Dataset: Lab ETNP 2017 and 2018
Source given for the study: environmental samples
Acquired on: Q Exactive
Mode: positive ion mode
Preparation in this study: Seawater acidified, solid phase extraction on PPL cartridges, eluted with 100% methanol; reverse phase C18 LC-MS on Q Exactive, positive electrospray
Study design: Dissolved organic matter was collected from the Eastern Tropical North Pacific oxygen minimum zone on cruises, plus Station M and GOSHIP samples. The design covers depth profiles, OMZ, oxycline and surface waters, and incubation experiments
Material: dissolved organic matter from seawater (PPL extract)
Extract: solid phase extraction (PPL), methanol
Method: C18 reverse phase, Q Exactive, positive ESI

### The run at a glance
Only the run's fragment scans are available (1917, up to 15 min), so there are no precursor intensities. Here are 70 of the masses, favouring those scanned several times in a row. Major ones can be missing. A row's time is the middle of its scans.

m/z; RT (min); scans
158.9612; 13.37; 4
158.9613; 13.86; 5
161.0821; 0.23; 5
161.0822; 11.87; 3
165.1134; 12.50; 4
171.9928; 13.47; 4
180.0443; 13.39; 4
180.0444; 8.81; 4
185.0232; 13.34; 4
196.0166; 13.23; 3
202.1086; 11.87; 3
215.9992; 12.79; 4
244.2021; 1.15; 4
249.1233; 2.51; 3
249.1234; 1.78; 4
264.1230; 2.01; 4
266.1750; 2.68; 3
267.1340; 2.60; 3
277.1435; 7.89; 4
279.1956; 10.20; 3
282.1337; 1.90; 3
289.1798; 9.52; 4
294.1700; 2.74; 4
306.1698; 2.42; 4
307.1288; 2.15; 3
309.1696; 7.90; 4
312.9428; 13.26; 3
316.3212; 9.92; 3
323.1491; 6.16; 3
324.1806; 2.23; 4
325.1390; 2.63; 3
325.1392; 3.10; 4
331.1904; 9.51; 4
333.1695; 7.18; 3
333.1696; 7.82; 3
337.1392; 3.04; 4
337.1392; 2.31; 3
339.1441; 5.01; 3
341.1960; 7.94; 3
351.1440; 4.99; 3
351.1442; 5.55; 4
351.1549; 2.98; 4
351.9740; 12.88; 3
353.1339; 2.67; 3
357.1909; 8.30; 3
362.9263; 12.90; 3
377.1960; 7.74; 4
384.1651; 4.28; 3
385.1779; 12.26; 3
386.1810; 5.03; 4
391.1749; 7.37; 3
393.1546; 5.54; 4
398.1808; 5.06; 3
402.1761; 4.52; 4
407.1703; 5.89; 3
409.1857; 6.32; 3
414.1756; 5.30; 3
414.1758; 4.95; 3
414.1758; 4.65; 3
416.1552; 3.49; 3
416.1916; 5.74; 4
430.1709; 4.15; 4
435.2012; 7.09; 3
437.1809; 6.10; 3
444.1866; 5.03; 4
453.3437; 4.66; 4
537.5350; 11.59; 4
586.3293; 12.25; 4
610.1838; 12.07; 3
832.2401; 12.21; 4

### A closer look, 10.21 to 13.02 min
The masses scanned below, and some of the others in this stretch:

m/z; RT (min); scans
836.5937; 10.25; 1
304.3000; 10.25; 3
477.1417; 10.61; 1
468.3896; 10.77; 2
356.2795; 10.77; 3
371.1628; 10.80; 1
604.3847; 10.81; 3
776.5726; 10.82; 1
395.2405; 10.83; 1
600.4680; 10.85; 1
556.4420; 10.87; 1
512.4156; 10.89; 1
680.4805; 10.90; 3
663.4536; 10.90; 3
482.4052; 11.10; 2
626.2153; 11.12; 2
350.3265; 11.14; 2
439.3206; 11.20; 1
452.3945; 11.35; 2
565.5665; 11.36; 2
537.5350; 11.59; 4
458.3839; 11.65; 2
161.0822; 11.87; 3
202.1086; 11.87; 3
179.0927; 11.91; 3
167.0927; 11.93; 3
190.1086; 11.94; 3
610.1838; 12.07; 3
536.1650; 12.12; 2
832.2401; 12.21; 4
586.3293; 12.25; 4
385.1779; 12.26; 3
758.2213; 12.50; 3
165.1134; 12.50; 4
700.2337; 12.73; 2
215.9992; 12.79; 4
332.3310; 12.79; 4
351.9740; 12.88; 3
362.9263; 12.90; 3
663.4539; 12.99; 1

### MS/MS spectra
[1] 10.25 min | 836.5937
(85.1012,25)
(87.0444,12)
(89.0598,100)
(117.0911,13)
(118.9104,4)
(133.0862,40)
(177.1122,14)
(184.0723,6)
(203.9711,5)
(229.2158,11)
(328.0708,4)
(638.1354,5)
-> Fragment formulas: 177.1122 C8H17O4+, 133.0862 C6H13O3+, 89.0598 C4H9O2+, 85.1012 C6H13+. [M+NH4]+ of C40H82O16; a weak lead is CCCCCCCCCCOCCOCCOCCOCCOCCOCCOCCOCCOCCOCCOCCOCCOCCOCCOCCO or something close to it.
Structure candidates for C40H82O16 [M+NH4]+, most likely first: CCCCCCCCCCOCCOCCOCCOCCOCCOCCOCCOCCOCCOCCOCCOCCOCCOCCOCCO: 0.43 | none of these: 0.57

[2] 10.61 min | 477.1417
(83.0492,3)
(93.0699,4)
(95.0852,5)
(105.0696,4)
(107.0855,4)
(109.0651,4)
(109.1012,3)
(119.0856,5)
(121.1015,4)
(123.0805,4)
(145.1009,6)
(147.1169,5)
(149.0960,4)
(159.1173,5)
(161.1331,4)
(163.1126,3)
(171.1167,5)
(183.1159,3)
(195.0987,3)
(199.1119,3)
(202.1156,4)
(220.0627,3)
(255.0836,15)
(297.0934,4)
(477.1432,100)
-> By mass alone: 171.1167 C13H15+, 159.1173 C12H15+, 147.1169 C11H15+, 145.1009 C11H13+, 119.0856 C9H11+.

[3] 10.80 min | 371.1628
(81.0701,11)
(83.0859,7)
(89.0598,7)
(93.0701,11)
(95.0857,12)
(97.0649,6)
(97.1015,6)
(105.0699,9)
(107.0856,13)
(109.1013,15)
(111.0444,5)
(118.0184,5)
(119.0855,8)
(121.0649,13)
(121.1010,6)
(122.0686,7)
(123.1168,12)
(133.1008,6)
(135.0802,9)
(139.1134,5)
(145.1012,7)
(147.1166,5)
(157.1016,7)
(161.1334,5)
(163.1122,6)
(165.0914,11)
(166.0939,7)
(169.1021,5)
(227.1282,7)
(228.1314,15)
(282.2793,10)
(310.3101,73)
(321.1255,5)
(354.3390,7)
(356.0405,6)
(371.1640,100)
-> Reads as siloxane background ion. This scan alone may not settle the call.

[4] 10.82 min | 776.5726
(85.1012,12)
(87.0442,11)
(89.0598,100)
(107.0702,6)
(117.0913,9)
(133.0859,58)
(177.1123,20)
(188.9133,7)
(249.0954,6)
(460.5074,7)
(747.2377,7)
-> Fragment formulas: 177.1123 C8H17O4+, 133.0859 C6H13O3+, 117.0913 C6H13O2+, 89.0598 C4H9O2+, 87.0442 C4H7O2+, 85.1012 C6H13+. Best ion formula, uncertain: C38H82NO14+. Likely class: Organooxygen compounds.
Structure candidates for C38H78O14 [M+NH4]+, most likely first: CCCCCCCCCCCCOCCOCCOCCOCCOCCOCCOCCOCCOCCOCCOCCOCCOCCO: 0.42 | none of these: 0.58

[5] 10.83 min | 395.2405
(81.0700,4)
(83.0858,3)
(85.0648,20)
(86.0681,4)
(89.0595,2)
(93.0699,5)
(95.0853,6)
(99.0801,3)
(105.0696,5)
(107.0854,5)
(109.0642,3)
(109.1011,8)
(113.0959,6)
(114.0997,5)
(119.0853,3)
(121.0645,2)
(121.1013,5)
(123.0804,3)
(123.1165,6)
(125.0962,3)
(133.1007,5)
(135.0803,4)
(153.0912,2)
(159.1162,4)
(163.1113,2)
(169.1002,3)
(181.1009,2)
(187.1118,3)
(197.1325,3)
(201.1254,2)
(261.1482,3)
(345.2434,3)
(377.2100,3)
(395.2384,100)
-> Ion C20H36NaO6+, likely [M+Na]+ of C20H36O6; structure open. This scan alone may not settle the call.

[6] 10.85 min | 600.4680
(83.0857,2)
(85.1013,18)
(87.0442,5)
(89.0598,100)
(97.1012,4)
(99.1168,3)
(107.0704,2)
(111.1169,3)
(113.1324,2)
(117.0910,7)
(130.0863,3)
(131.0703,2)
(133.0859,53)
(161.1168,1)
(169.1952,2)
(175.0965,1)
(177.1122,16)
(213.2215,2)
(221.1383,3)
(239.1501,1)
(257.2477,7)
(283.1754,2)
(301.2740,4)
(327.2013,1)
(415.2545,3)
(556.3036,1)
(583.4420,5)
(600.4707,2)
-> Assigned product ions: 257.2477 C16H33O2+, 177.1122 C8H17O4+, 133.0859 C6H13O3+, 117.0910 C6H13O2+, 89.0598 C4H9O2+, 85.1013 C6H13+. [M+NH4]+ of C30H62O10; a weak lead is CCCCCCCCCCOCC(C)OCC(C)OCCOCCOCCOCCOCCOCCOCCO or something close to it. Likely class: Organooxygen compounds.

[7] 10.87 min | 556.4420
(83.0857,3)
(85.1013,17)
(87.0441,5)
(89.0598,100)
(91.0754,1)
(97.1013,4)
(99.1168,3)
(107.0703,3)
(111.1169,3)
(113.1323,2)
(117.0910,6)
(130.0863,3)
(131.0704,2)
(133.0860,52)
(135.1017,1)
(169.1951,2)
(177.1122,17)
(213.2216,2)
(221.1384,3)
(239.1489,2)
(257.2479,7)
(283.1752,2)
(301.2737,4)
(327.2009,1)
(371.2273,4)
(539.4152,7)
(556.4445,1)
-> Fragments: 539.4152 C28H59O9+, 257.2479 C16H33O2+, 177.1122 C8H17O4+, 133.0860 C6H13O3+, 89.0598 C4H9O2+, 85.1013 C6H13+. [M+NH4]+ of C28H58O9; a weak lead is Octaethylene glycol monododecyl ether, CCCCCCCCCCCCOCCOCCOCCOCCOCCOCCOCCOCCO or something close to it.

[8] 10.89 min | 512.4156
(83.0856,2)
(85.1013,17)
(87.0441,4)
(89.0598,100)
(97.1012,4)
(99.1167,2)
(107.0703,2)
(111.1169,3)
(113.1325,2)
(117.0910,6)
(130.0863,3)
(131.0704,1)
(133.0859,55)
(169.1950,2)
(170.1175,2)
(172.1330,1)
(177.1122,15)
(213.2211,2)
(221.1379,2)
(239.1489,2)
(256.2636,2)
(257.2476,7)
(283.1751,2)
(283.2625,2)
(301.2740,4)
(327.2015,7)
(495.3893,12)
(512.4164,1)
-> Neutral losses: NH3 to 495.3893. Fragment formulas: 177.1122 C8H17O4+, 133.0859 C6H13O3+, 89.0598 C4H9O2+, 85.1013 C6H13+. Likely Dodecylheptaglycol, CCCCCCCCCCCCOCCOCCOCCOCCOCCOCCOCCO or a close isomer (C26H54O8, [M+NH4]+).

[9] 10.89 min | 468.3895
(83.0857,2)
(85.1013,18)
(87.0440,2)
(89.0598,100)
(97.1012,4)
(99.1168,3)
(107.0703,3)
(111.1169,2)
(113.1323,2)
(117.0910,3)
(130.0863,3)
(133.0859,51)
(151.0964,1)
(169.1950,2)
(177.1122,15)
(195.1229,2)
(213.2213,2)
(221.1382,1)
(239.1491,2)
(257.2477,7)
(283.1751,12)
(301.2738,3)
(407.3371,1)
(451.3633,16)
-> Neutral losses: NH3 to 451.3633. Assigned product ions: 451.3633 C24H51O7+, 283.1751 C12H27O7+, 85.1013 C6H13+. Ion C24H54NO7+, likely [M+NH4]+ of C24H50O7; structure open.
Structure candidates for C24H50O7 [M+NH4]+, most likely first: Hexaethylene glycol monododecyl ether, CCCCCCCCCCCCOCCOCCOCCOCCOCCOCCO: 0.38 | CCCCCCCCCCC(C)OCCOCCOCCOCCOCCOCCO (in silico): 0.05 | none of these: 0.57

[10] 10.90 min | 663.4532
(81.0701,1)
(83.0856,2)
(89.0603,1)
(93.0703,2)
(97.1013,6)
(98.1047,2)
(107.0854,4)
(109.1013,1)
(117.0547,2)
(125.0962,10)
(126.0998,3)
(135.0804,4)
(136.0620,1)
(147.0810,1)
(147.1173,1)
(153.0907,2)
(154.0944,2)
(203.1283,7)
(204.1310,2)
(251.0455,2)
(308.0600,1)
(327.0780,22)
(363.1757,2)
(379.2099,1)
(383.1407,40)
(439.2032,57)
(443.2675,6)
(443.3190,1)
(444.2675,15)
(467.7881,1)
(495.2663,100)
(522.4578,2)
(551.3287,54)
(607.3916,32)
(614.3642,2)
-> Neutral losses: C4H8 to 607.3916. Formula candidates: C42H64O4P+ 0.53. The first would be C42H63O4P as [M+H]+. Under C42H64O4P+: assigned product ions: 551.3287 C34H48O4P+, 495.2663 C30H40O4P+, 439.2032 C26H32O4P+, 383.1407 C22H24O4P+. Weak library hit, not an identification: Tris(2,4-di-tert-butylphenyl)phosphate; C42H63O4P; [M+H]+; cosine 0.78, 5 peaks.

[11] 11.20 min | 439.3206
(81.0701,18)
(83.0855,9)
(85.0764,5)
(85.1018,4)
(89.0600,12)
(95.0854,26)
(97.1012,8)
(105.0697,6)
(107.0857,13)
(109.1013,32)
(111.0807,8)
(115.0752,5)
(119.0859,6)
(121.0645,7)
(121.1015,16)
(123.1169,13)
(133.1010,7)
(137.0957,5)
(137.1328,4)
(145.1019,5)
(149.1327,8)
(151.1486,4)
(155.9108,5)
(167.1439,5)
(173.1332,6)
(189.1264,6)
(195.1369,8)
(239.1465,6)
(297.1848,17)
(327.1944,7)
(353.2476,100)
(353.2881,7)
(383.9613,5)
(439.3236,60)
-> Best ion formula, uncertain: C29H43O3+.

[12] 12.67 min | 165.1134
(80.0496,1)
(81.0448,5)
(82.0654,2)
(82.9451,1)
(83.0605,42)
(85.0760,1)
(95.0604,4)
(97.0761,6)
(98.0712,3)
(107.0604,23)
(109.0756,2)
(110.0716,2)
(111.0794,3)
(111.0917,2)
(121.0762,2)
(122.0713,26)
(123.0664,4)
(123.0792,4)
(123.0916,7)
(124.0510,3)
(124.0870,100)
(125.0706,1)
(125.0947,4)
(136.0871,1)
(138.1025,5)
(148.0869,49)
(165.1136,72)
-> Assigned ions: 148.0869 C8H10N3+, 124.0870 C6H10N3+, 123.0916 C7H11N2+, 122.0713 C6H8N3+, 107.0604 C6H7N2+, 83.0605 C4H7N2+. The ion is C8H13N4+.

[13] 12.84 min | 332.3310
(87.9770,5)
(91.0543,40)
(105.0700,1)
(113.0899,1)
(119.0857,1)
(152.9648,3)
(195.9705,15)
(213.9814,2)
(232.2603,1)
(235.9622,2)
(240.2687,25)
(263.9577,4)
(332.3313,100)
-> Fragments: 240.2687 C16H34N+, 91.0543 C7H7+. [M]+ of C23H42N: Benzyl-dimethyl-tetradecylammonium, CCCCCCCCCCCCCC[N+](C)(C)Cc1ccccc1, or an isomer much like it.

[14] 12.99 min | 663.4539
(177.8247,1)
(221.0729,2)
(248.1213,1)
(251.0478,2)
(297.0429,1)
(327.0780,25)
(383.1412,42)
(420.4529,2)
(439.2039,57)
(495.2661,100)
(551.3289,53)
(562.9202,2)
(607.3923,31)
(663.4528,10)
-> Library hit: Tris(2,4-di-tert-butylphenyl)phosphate; C42H63O4P; [M+H]+; CC(C)(C)c1ccc(OP(=O)(Oc2ccc(C(C)(C)C)cc2C(C)(C)C)Oc2ccc(C(C)(C)C)cc2C(C)(C)C)c(C(C)(C)C)c1.

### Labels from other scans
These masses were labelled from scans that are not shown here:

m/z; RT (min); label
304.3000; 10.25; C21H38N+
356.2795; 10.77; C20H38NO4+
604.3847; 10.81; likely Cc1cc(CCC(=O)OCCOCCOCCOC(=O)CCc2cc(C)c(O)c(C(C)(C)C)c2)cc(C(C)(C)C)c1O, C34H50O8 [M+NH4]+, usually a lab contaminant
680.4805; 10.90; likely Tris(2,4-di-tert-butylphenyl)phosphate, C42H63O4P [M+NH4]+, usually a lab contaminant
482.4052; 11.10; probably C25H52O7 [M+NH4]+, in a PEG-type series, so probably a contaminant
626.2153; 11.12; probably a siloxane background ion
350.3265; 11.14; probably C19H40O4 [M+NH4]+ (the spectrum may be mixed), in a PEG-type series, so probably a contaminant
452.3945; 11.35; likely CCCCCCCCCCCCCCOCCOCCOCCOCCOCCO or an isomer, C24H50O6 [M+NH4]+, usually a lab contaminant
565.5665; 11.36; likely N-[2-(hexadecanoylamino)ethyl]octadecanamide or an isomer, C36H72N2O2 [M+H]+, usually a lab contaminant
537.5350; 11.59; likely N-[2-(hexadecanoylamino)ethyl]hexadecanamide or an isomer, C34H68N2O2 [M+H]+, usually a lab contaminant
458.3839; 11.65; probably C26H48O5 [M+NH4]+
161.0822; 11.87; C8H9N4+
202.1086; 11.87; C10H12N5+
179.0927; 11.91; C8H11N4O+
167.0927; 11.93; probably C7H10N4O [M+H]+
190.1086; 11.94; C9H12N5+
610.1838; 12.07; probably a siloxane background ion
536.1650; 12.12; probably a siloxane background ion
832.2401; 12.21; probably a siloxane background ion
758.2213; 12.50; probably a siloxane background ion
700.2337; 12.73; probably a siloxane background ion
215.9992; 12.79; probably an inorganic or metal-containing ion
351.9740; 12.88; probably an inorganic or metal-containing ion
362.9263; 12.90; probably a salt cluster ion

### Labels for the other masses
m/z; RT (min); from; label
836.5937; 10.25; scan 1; tentatively CCCCCCCCCCOCCOCCOCCOCCOCCOCCOCCOCCOCCOCCOCCOCCOCCOCCOCCO or an isomer, C40H82O16 [M+NH4]+, usually a lab contaminant
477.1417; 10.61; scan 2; unknown
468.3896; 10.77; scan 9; probably C24H50O7 [M+NH4]+, in a PEG-type series, so probably a contaminant
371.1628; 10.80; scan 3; probably a siloxane background ion
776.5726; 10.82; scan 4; tentatively C38H82NO14+, in a PEG-type series, so probably a contaminant
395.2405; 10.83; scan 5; probably C20H36O6 [M+Na]+
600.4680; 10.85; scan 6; tentatively CCCCCCCCCCOCC(C)OCC(C)OCCOCCOCCOCCOCCOCCOCCO or an isomer, C30H62O10 [M+NH4]+, usually a lab contaminant
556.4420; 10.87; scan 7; tentatively Octaethylene glycol monododecyl ether or an isomer, C28H58O9 [M+NH4]+, usually a lab contaminant
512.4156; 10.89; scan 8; likely Dodecylheptaglycol or an isomer, C26H54O8 [M+NH4]+, usually a lab contaminant
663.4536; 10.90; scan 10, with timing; probably [M+H]+ of the molecule that gives 680.4805 (likely Tris(2,4-di-tert-butylphenyl)phosphate), usually a lab contaminant
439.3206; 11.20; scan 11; tentatively C29H43O3+
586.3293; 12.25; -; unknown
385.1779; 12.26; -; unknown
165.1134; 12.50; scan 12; C8H13N4+
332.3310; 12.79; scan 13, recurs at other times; Benzyl-dimethyl-tetradecylammonium or an isomer, C23H42N [M]+, usually a lab contaminant (perhaps background, or a peak's tail)
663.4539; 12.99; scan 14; putatively Tris(2,4-di-tert-butylphenyl)phosphate, C42H63O4P [M+H]+, usually a lab contaminant

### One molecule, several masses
- At 10.90 min, 2 masses probably come from one molecule, likely Tris(2,4-di-tert-butylphenyl)phosphate (C42H63O4P), usually a lab contaminant: 680.4805 [M+NH4]+ and 663.4536 [M+H]+.